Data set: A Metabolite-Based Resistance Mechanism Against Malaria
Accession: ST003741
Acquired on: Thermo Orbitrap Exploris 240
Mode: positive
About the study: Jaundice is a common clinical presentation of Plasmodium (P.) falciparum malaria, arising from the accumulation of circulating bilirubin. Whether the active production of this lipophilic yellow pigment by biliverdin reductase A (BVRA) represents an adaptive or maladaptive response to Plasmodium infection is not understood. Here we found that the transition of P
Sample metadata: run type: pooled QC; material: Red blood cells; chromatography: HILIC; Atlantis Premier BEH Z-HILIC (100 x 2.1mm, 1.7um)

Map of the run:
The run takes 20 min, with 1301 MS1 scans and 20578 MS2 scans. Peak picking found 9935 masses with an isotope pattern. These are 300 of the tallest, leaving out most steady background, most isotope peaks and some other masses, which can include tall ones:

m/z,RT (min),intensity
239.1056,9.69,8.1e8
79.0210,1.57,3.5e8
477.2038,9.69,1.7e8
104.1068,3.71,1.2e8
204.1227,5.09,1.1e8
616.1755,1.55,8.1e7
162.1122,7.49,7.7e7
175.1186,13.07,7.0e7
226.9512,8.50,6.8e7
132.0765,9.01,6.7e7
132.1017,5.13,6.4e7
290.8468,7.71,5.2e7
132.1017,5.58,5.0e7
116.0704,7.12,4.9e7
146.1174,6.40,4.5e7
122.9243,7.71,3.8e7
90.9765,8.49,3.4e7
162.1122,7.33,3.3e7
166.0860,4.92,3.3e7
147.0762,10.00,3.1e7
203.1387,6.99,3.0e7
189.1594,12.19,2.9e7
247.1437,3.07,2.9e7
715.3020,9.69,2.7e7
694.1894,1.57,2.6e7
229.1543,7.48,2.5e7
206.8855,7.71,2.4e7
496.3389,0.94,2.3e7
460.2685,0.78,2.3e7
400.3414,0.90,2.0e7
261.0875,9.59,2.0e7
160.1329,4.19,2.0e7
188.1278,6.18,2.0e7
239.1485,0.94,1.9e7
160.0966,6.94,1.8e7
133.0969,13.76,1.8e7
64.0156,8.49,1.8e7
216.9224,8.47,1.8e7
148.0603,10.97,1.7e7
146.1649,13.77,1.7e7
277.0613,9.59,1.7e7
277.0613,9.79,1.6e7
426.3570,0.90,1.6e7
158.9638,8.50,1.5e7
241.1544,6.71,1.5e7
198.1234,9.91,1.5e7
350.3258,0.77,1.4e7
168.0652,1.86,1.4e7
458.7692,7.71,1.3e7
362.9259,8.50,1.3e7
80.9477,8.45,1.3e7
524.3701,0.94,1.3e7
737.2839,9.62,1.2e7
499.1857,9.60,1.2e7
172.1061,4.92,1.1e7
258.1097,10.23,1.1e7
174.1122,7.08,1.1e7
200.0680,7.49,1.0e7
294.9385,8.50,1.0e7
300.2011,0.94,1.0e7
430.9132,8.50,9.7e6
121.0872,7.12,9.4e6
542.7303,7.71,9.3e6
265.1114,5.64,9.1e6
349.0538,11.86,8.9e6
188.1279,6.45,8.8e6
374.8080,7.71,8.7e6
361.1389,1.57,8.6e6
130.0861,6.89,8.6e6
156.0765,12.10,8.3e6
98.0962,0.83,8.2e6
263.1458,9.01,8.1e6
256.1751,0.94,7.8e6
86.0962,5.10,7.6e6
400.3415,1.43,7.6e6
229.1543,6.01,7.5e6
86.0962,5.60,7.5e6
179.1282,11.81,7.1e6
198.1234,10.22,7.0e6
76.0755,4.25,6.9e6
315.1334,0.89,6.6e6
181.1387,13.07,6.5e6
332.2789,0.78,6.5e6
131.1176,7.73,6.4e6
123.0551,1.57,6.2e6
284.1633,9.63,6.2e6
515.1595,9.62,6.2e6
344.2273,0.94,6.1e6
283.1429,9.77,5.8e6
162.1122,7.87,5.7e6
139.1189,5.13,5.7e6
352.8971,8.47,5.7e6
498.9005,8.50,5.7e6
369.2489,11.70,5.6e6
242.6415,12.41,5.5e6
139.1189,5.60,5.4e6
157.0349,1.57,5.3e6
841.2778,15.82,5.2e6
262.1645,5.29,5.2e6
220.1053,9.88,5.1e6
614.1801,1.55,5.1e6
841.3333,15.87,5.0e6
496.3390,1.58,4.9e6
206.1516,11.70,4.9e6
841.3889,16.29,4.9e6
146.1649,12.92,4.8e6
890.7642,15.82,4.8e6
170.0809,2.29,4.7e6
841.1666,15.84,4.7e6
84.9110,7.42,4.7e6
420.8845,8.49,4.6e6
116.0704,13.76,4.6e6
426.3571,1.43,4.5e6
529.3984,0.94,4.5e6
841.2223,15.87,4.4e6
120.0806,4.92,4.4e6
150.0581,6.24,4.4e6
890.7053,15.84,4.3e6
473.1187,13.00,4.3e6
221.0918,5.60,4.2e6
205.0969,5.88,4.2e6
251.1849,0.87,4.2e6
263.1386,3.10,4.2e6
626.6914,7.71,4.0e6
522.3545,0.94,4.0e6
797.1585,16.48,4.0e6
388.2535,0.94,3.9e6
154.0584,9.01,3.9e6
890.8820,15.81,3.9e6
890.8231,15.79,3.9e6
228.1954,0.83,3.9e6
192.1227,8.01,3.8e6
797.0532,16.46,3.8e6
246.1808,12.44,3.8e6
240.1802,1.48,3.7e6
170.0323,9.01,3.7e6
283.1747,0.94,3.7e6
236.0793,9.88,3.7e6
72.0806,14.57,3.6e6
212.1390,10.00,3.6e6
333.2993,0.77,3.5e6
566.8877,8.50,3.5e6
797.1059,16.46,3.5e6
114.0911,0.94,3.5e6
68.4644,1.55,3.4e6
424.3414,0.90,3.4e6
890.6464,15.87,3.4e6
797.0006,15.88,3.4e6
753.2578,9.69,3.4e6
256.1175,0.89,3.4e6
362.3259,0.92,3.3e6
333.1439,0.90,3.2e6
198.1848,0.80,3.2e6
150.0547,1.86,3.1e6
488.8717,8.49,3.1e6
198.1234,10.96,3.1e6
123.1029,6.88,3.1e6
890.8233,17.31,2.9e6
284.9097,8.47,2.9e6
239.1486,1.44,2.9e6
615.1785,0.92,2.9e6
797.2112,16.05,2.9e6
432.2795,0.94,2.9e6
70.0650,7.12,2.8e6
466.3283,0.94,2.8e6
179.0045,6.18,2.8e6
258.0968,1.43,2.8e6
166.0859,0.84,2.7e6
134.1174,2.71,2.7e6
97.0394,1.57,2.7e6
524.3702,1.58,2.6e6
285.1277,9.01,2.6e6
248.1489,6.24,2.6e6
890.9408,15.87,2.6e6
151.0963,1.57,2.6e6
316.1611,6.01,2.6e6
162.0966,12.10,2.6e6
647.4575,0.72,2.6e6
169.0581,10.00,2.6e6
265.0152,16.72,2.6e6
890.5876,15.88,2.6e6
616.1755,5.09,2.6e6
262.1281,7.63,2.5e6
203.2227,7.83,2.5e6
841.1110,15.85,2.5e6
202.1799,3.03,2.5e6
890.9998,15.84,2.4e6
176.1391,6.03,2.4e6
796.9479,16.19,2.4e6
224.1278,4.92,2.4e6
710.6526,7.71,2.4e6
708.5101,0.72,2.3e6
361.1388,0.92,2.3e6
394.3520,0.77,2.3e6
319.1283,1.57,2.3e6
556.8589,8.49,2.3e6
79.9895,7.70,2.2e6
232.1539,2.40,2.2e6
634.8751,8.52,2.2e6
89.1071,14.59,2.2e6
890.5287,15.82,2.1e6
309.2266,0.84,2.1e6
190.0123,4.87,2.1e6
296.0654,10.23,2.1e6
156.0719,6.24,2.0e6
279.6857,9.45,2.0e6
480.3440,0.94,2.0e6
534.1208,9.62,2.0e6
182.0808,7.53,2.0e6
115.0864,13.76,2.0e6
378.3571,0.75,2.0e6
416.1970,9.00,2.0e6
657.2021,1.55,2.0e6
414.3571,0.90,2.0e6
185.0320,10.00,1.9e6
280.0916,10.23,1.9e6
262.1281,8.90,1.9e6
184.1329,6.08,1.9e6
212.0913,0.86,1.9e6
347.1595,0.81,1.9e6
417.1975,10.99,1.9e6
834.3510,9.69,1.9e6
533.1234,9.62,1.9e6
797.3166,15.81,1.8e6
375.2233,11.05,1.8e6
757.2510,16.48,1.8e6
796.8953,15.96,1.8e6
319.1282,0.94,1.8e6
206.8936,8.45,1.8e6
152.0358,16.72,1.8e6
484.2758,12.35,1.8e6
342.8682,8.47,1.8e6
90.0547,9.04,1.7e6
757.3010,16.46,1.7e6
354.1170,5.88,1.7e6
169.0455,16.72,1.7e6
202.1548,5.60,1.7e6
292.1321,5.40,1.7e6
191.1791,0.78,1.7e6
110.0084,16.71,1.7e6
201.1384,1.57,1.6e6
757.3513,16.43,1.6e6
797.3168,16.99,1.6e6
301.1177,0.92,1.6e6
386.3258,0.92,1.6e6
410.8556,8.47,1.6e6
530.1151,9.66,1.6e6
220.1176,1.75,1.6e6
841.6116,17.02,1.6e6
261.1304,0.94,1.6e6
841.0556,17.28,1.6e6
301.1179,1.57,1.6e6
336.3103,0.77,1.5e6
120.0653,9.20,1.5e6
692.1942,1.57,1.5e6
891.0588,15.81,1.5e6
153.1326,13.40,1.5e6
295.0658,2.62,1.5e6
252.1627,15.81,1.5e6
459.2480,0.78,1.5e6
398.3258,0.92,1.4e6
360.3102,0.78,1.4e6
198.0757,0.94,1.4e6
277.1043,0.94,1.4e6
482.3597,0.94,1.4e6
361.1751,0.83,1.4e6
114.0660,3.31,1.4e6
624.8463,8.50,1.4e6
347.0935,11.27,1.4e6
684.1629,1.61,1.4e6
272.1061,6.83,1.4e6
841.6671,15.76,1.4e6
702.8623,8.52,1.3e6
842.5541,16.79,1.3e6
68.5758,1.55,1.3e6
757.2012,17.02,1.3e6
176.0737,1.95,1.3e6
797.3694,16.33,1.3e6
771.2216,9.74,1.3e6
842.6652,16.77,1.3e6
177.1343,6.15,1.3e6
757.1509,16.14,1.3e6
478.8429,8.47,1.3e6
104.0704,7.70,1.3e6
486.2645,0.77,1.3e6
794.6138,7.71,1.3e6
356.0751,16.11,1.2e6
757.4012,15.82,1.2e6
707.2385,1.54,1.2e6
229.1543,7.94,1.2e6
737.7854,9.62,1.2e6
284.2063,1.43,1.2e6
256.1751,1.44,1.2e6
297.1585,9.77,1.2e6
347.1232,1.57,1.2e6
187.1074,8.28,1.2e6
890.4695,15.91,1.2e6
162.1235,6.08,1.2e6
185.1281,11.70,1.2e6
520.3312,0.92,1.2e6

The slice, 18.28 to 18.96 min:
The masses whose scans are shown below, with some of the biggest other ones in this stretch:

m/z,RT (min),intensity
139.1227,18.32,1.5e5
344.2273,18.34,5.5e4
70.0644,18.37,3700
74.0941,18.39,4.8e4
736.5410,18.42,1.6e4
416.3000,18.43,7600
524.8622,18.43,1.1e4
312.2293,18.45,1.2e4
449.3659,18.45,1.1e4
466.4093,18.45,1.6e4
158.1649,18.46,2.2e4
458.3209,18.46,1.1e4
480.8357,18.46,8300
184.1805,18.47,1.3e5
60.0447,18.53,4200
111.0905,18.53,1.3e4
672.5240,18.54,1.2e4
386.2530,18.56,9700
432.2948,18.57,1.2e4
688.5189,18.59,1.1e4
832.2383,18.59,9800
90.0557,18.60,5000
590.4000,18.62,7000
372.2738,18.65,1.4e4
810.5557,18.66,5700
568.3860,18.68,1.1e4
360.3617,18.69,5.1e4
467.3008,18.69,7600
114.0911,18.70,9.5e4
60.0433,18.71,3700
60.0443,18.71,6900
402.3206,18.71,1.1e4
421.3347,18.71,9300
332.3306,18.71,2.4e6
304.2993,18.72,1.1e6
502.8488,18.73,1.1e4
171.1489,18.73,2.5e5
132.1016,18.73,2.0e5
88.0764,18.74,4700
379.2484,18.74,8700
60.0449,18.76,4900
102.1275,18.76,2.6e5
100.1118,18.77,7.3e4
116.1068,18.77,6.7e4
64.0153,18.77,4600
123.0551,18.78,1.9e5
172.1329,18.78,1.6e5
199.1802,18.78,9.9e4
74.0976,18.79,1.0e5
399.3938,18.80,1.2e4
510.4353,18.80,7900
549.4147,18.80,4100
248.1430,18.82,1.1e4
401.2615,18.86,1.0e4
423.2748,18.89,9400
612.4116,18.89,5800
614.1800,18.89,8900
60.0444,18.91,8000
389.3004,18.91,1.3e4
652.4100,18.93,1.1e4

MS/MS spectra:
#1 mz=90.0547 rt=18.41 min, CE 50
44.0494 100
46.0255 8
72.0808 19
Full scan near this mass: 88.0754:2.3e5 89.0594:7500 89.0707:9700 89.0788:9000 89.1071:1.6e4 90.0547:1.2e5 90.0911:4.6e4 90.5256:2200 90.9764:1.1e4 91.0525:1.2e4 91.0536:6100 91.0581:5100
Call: Likely formula C3H7NO2 ([M+H]+, ion C3H8NO2+). (p = 0.76).
Structure candidates for C3H7NO2 [M+H]+, most likely first:
  Alanine, CC(N)C(=O)O, p=0.27
  none of these, p=0.73
Fragment ions:
  m/z 44.0494 C2H6N+ loss of CH2O2

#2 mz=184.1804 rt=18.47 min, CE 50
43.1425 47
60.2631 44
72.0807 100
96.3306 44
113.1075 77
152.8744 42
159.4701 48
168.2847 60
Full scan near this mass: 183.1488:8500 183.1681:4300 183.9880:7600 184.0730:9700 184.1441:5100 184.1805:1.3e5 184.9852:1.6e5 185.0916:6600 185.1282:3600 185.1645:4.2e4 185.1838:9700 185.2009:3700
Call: Likely formula C10H21N3 ([M+H]+, ion C10H22N3+). Some main peaks are unassigned, so the spectrum may be mixed.

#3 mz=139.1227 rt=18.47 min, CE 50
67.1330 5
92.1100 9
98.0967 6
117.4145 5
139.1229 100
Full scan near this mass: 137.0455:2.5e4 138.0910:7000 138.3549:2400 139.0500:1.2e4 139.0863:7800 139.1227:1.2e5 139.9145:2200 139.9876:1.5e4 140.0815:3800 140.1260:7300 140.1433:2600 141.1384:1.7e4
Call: Best ion formula, uncertain: C8H15N2+.

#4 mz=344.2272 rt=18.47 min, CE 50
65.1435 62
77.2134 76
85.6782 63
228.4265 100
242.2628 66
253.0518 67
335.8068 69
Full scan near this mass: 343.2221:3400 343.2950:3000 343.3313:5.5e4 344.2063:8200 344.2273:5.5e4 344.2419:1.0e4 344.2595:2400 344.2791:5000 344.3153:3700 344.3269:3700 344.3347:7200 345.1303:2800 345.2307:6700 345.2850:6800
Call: Best ion formula, uncertain: C14H34NO8+. This scan alone may not settle the call. Some main peaks are unassigned, so the spectrum may be mixed.

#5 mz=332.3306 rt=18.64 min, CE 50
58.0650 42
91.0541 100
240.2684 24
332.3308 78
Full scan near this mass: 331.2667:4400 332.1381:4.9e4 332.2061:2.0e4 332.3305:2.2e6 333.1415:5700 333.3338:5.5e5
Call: Benzyl-dimethyl-tetradecylammonium, CCCCCCCCCCCCCC[N+](C)(C)Cc1ccccc1 or a close isomer (C23H42N, [M]+). (p = 0.97).
Fragment ions:
  m/z 332.3308 C23H42N+ (precursor)
  m/z 240.2684 C16H34N+ loss of C7H8
  m/z 91.0541 C7H7+
  m/z 58.0650 C3H8N+

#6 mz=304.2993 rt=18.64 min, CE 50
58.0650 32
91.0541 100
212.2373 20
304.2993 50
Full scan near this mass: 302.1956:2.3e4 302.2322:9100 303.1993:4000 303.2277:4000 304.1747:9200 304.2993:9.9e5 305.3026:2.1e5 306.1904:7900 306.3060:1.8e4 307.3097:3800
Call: Benzododecinium, CCCCCCCCCCCC[N+](C)(C)Cc1ccccc1 or a close isomer (C21H38N, [M]+). (p = 0.97). Class: Benzene and substituted derivatives.
Fragment ions:
  m/z 304.2993 C21H38N+ (precursor)
  m/z 212.2373 C14H30N+ loss of C7H8
  m/z 91.0541 C7H7+
  m/z 58.0650 C3H8N+

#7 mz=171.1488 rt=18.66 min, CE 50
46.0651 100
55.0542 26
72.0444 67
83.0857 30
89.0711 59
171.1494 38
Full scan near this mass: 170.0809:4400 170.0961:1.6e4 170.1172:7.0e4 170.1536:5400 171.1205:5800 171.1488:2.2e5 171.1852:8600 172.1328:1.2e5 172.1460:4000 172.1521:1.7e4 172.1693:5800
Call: Best structure, with high confidence: 3-Cyclohexyl-1,1-dimethylurea, CN(C)C(=O)NC1CCCCC1 (C9H18N2O, [M+H]+). (p = 0.92).
Structure candidates for C9H18N2O [M+H]+, most likely first:
  3-Cyclohexyl-1,1-dimethylurea, CN(C)C(=O)NC1CCCCC1, p=0.92
  none of these, p=0.08
Fragment ions:
  m/z 171.1494 C9H19N2O+ (precursor)
  m/z 89.0711 C3H9N2O+ loss of C6H10
  m/z 83.0857 C6H11+ from *C1CCCCC1
  m/z 72.0444 C3H6NO+ loss of C6H13N
  m/z 55.0542 C4H7+ loss of C5H12N2O
  m/z 46.0651 C2H8N+ loss of C7H11NO

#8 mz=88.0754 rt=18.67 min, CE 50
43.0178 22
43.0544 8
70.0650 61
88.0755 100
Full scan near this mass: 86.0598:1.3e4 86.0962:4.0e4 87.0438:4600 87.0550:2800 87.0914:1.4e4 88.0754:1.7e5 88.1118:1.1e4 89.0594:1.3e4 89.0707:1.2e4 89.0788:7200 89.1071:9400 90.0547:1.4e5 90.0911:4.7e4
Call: Likely formula C4H9NO ([M+H]+, ion C4H10NO+). (p = 0.93).
Structure candidates for C4H9NO [M+H]+, most likely first:
  3-aminobutan-2-one, CC(=O)C(C)N, p=0.19
  none of these, p=0.81
Fragment ions:
  m/z 88.0755 C4H10NO+ (precursor)
  m/z 70.0650 C4H8N+ loss of H2O
  m/z 43.0544 C3H7+ loss of CH3NO
  m/z 43.0178 C2H3O+ loss of C2H7N

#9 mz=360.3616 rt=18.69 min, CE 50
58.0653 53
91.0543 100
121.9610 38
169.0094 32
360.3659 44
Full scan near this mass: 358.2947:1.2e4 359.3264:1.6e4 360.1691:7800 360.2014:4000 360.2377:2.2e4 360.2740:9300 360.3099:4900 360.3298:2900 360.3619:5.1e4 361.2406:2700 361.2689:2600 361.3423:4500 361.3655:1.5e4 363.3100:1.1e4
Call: The ion is C25H46N+. (p = 0.95). Class: Benzene and substituted derivatives.
Fragment ions:
  m/z 360.3659 C25H46N+ (precursor)
  m/z 91.0543 C7H7+
  m/z 58.0653 C3H8N+

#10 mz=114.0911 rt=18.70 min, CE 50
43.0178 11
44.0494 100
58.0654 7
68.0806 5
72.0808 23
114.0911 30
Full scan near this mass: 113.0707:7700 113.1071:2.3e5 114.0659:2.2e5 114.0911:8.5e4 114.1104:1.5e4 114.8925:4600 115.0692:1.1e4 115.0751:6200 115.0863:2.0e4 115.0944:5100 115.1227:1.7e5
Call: The ion is C6H12NO+. (p = 0.97).
Fragment ions:
  m/z 114.0911 C6H12NO+ (precursor)
  m/z 72.0808 C4H10N+ loss of C2H2O
  m/z 58.0654 C3H8N+ loss of C3H4O
  m/z 44.0494 C2H6N+ loss of C4H6O
  m/z 43.0178 C2H3O+ loss of C4H9N

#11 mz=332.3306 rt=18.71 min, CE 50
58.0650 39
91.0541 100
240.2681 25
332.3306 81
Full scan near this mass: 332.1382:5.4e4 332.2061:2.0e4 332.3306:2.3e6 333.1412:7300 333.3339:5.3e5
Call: Benzyl-dimethyl-tetradecylammonium, CCCCCCCCCCCCCC[N+](C)(C)Cc1ccccc1 or a close isomer (C23H42N, [M]+). (p = 0.97). Class: Benzene and substituted derivatives.
Fragment ions:
  m/z 332.3306 C23H42N+ (precursor)
  m/z 240.2681 C16H34N+ loss of C7H8
  m/z 91.0541 C7H7+
  m/z 58.0650 C3H8N+

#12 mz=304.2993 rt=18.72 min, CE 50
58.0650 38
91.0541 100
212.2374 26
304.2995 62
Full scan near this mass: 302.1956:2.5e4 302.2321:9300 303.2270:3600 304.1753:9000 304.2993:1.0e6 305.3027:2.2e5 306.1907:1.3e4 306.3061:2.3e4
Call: Benzododecinium, CCCCCCCCCCCC[N+](C)(C)Cc1ccccc1 or a close isomer (C21H38N, [M]+). (p = 0.97).
Fragment ions:
  m/z 304.2995 C21H38N+ (precursor)
  m/z 212.2374 C14H30N+ loss of C7H8
  m/z 91.0541 C7H7+
  m/z 58.0650 C3H8N+

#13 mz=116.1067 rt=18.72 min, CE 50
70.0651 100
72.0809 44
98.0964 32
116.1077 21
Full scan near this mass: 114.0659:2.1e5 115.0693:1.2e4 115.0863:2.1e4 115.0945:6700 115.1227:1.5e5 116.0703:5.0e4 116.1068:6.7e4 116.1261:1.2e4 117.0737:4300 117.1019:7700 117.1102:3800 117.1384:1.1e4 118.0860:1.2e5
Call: The ion is C6H14NO+. (p = 1.00).
Fragment ions:
  m/z 116.1077 C6H14NO+ (precursor)
  m/z 98.0964 C6H12N+ loss of H2O
  m/z 72.0809 C4H10N+ loss of C2H4O
  m/z 70.0651 C4H8N+ loss of C2H6O

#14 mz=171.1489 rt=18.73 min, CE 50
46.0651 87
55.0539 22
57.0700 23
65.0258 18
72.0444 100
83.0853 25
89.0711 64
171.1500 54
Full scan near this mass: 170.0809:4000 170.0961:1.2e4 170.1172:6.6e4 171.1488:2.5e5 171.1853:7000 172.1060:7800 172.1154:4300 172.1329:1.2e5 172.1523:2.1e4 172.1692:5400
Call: Best structure, with high confidence: 3-Cyclohexyl-1,1-dimethylurea, CN(C)C(=O)NC1CCCCC1 (C9H18N2O, [M+H]+). (p = 0.92).
Structure candidates for C9H18N2O [M+H]+, most likely first:
  3-Cyclohexyl-1,1-dimethylurea, CN(C)C(=O)NC1CCCCC1, p=0.92
  none of these, p=0.08
Fragment ions:
  m/z 171.1500 C9H19N2O+ (precursor)
  m/z 89.0711 C3H9N2O+ loss of C6H10
  m/z 83.0853 C6H11+ from *C1CCCCC1
  m/z 72.0444 C3H6NO+ loss of C6H13N
  m/z 65.0258 C4H3N+•
  m/z 57.0700 C4H9+ loss of C5H10N2O
  m/z 55.0539 C4H7+ loss of C5H12N2O
  m/z 46.0651 C2H8N+ loss of C7H11NO

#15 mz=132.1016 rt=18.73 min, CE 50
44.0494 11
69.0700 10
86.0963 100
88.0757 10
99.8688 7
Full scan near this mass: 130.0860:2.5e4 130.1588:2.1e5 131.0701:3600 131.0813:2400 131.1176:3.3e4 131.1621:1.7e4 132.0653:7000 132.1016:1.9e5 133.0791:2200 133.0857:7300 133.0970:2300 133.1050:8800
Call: Likely formula C6H13NO2 ([M+H]+, ion C6H14NO2+). (p = 0.83).
Structure candidates for C6H13NO2 [M+H]+, most likely first:
  Leucine, CC(C)CC(N)C(=O)O, p=0.28
  Isoleucine, CCC(C)C(N)C(=O)O, p=0.04
  none of these, p=0.68
Fragment ions:
  m/z 88.0757 C4H10NO+ loss of C2H4O
  m/z 86.0963 C5H12N+ loss of CH2O2
  m/z 69.0700 C5H9+ loss of CH5NO2
  m/z 44.0494 C2H6N+ loss of C4H8O2

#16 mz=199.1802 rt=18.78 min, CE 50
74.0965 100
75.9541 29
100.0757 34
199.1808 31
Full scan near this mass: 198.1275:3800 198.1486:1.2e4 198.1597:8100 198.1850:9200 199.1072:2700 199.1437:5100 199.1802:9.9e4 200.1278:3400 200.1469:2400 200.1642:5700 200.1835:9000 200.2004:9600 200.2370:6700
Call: Likely formula C11H22N2O ([M+H]+, ion C11H23N2O+). (p = 0.92). Class: Organic carbonic acids and derivatives.
Structure candidates for C11H22N2O [M+H]+, most likely first:
  3-cyclohexyl-1,1-diethylurea, CCN(CC)C(=O)NC1CCCCC1, p=0.37
  none of these, p=0.63
Fragment ions:
  m/z 199.1808 C11H23N2O+ (precursor)
  m/z 100.0757 C5H10NO+ loss of C6H13N
  m/z 74.0965 C4H12N+ loss of C7H11NO

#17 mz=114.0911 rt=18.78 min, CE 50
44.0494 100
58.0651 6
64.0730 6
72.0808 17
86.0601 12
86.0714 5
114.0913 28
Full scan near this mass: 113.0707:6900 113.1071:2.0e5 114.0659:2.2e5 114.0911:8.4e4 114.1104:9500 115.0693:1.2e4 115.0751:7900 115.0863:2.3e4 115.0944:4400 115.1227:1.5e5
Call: The ion is C6H12NO+. (p = 0.97).
Fragment ions:
  m/z 114.0913 C6H12NO+ (precursor)
  m/z 86.0601 C4H8NO+ loss of C2H4
  m/z 72.0808 C4H10N+ loss of C2H2O
  m/z 58.0651 C3H8N+ loss of C3H4O
  m/z 44.0494 C2H6N+ loss of C4H6O

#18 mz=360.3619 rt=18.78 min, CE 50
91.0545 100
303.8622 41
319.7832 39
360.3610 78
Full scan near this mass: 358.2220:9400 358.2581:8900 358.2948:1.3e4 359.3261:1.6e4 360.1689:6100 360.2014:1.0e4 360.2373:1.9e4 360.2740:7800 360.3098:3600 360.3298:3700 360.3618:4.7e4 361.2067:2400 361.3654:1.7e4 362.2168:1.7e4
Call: The ion is C25H46N+. (p = 0.95). Class: Benzene and substituted derivatives.
Fragment ions:
  m/z 360.3610 C25H46N+ (precursor)
  m/z 91.0545 C7H7+

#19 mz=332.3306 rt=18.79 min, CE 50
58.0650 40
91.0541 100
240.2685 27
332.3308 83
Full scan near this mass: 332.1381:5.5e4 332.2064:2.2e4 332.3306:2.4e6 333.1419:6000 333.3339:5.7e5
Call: Benzyl-dimethyl-tetradecylammonium, CCCCCCCCCCCCCC[N+](C)(C)Cc1ccccc1 or a close isomer (C23H42N, [M]+). (p = 0.97).
Fragment ions:
  m/z 332.3308 C23H42N+ (precursor)
  m/z 240.2685 C16H34N+ loss of C7H8
  m/z 91.0541 C7H7+
  m/z 58.0650 C3H8N+

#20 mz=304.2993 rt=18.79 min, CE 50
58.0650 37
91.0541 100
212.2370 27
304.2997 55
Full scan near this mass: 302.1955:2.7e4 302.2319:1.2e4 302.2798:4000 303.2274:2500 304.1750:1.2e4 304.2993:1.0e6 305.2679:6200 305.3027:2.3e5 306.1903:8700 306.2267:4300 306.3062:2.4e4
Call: Benzododecinium, CCCCCCCCCCCC[N+](C)(C)Cc1ccccc1 or a close isomer (C21H38N, [M]+). (p = 0.97).
Fragment ions:
  m/z 304.2997 C21H38N+ (precursor)
  m/z 212.2370 C14H30N+ loss of C7H8
  m/z 91.0541 C7H7+
  m/z 58.0650 C3H8N+

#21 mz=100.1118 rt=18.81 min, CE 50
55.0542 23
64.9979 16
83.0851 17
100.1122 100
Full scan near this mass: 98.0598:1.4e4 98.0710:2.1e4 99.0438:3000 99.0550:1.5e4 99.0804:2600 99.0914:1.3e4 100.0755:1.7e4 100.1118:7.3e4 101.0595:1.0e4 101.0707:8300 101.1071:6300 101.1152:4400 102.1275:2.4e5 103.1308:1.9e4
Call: The ion is C6H14N+. (p = 1.00).
Fragment ions:
  m/z 100.1122 C6H14N+ (precursor)
  m/z 83.0851 C6H11+ loss of NH3
  m/z 55.0542 C4H7+ loss of C2H7N

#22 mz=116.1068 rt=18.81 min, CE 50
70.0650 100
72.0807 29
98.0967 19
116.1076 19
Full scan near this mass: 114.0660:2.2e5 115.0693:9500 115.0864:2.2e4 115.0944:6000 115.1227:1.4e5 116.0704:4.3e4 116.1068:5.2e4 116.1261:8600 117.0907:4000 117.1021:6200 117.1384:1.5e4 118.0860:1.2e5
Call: The ion is C6H14NO+. (p = 1.00).
Fragment ions:
  m/z 116.1076 C6H14NO+ (precursor)
  m/z 98.0967 C6H12N+ loss of H2O
  m/z 72.0807 C4H10N+ loss of C2H4O
  m/z 70.0650 C4H8N+ loss of C2H6O

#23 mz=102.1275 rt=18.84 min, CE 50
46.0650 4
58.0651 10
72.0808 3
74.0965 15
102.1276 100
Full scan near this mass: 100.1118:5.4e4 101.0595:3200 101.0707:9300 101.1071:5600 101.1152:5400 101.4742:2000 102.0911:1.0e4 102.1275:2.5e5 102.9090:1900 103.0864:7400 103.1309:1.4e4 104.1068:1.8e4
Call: Likely formula C6H15N ([M+H]+, ion C6H16N+). (p = 0.91).
Structure candidates for C6H15N [M+H]+, most likely first:
  Triethylamine, CCN(CC)CC, p=0.49
  none of these, p=0.51
Fragment ions:
  m/z 102.1276 C6H16N+ (precursor)
  m/z 74.0965 C4H12N+ loss of C2H4
  m/z 72.0808 C4H10N+ loss of C2H6
  m/z 58.0651 C3H8N+ loss of C3H8
  m/z 46.0650 C2H8N+ loss of C4H8

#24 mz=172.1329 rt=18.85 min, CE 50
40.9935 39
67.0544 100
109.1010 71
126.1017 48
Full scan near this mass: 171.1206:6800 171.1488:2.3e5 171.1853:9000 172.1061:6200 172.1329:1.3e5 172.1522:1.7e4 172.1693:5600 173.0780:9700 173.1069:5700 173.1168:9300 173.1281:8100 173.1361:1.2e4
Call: The ion is C9H18NO2+. (p = 1.00).
Fragment ions:
  m/z 109.1010 C8H13+ loss of CH5NO2
  m/z 67.0544 C5H7+ loss of C4H11NO2

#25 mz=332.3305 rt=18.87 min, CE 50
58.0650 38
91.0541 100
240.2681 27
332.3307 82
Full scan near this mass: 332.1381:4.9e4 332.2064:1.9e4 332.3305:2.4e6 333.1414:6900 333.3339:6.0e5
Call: Benzyl-dimethyl-tetradecylammonium, CCCCCCCCCCCCCC[N+](C)(C)Cc1ccccc1 or a close isomer (C23H42N, [M]+). (p = 0.97).
Fragment ions:
  m/z 332.3307 C23H42N+ (precursor)
  m/z 240.2681 C16H34N+ loss of C7H8
  m/z 91.0541 C7H7+
  m/z 58.0650 C3H8N+

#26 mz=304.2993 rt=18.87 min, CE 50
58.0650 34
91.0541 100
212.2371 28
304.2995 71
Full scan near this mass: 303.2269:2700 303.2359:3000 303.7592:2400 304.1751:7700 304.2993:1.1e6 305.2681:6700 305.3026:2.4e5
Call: Benzododecinium, CCCCCCCCCCCC[N+](C)(C)Cc1ccccc1 or a close isomer (C21H38N, [M]+). (p = 0.97).
Fragment ions:
  m/z 304.2995 C21H38N+ (precursor)
  m/z 212.2371 C14H30N+ loss of C7H8
  m/z 91.0541 C7H7+
  m/z 58.0650 C3H8N+

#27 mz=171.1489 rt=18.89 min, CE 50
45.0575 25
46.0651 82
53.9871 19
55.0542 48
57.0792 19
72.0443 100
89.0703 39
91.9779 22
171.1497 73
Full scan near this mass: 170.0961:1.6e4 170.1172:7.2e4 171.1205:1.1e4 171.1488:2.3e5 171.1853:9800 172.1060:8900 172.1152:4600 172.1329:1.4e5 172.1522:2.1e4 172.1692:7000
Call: Likely formula C9H18N2O ([M+H]+, ion C9H19N2O+). (p = 0.96).
Structure candidates for C9H18N2O [M+H]+, most likely first:
  3-Cyclohexyl-1,1-dimethylurea, CN(C)C(=O)NC1CCCCC1, p=0.30
  none of these, p=0.70
Fragment ions:
  m/z 171.1497 C9H19N2O+ (precursor)
  m/z 89.0703 C3H9N2O+ loss of C6H10
  m/z 72.0443 C3H6NO+ loss of C6H13N
  m/z 55.0542 C4H7+ loss of C5H12N2O
  m/z 46.0651 C2H8N+ loss of C7H11NO

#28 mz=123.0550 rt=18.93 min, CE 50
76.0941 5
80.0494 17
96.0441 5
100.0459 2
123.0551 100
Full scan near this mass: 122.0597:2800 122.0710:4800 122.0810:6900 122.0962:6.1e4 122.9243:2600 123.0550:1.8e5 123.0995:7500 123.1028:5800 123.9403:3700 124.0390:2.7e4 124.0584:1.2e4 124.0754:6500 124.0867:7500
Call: Likely formula C6H6N2O ([M+H]+, ion C6H7N2O+). (p = 0.93).
Fragment ions:
  m/z 123.0551 C6H7N2O+ (precursor)
  m/z 96.0441 C5H6NO+ loss of HCN
  m/z 80.0494 C5H6N+ loss of HNCO

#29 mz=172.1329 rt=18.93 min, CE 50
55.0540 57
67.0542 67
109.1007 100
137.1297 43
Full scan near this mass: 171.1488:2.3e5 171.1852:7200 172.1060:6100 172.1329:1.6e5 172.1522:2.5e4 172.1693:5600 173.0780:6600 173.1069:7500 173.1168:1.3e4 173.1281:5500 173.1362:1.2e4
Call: The ion is C9H18NO2+. (p = 1.00).
Fragment ions:
  m/z 109.1007 C8H13+ loss of CH5NO2
  m/z 67.0542 C5H7+ loss of C4H11NO2
  m/z 55.0540 C4H7+ loss of C5H11NO2

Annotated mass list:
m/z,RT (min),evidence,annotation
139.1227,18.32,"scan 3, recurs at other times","tentatively C8H15N2+ (perhaps background, or a peak's tail)"
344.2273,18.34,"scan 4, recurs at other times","tentatively C14H34NO8+ (the spectrum may be mixed) (perhaps background, or a peak's tail)"
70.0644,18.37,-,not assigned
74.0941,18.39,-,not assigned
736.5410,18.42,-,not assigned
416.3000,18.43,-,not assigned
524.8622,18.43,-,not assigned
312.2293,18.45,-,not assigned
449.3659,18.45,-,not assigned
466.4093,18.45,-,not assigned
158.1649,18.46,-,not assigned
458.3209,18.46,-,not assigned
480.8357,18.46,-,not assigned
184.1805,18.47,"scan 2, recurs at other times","probably C10H21N3 [M+H]+ (the spectrum may be mixed) (perhaps background, or a peak's tail)"
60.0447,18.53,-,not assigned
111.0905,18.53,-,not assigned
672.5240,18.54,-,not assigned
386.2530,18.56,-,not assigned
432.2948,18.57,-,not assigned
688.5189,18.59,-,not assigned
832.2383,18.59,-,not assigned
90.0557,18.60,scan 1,probably C3H7NO2 [M+H]+
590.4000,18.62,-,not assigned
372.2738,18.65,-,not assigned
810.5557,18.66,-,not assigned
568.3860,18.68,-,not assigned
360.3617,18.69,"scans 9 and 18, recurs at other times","C25H46N+ (perhaps background, or a peak's tail)"
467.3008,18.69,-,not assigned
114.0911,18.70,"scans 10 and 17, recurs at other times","C6H12NO+ (perhaps background, or a peak's tail)"
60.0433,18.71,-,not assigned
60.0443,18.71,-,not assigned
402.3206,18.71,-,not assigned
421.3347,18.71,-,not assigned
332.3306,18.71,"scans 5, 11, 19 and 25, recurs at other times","Benzyl-dimethyl-tetradecylammonium or an isomer, C23H42N [M]+, usually a lab contaminant (perhaps background, or a peak's tail)"
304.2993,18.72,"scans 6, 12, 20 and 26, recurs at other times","Benzododecinium or an isomer, C21H38N [M]+, usually a lab contaminant (perhaps background, or a peak's tail)"
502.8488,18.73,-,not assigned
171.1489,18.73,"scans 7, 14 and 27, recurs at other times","3-Cyclohexyl-1,1-dimethylurea, C9H18N2O [M+H]+ (perhaps background, or a peak's tail)"
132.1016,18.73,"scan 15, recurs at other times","probably C6H13NO2 [M+H]+ (perhaps background, or a peak's tail)"
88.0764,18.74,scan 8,probably C4H9NO [M+H]+
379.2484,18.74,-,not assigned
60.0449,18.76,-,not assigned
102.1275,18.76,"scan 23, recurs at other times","probably C6H15N [M+H]+ (perhaps background, or a peak's tail)"
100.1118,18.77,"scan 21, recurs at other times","C6H14N+ (perhaps background, or a peak's tail)"
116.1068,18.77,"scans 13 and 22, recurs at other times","C6H14NO+ (perhaps background, or a peak's tail)"
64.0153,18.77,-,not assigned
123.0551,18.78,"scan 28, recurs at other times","probably C6H6N2O [M+H]+ (perhaps background, or a peak's tail)"
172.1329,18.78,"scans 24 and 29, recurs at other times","C9H18NO2+ (perhaps background, or a peak's tail)"
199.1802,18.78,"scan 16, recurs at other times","probably C11H22N2O [M+H]+ (perhaps background, or a peak's tail)"
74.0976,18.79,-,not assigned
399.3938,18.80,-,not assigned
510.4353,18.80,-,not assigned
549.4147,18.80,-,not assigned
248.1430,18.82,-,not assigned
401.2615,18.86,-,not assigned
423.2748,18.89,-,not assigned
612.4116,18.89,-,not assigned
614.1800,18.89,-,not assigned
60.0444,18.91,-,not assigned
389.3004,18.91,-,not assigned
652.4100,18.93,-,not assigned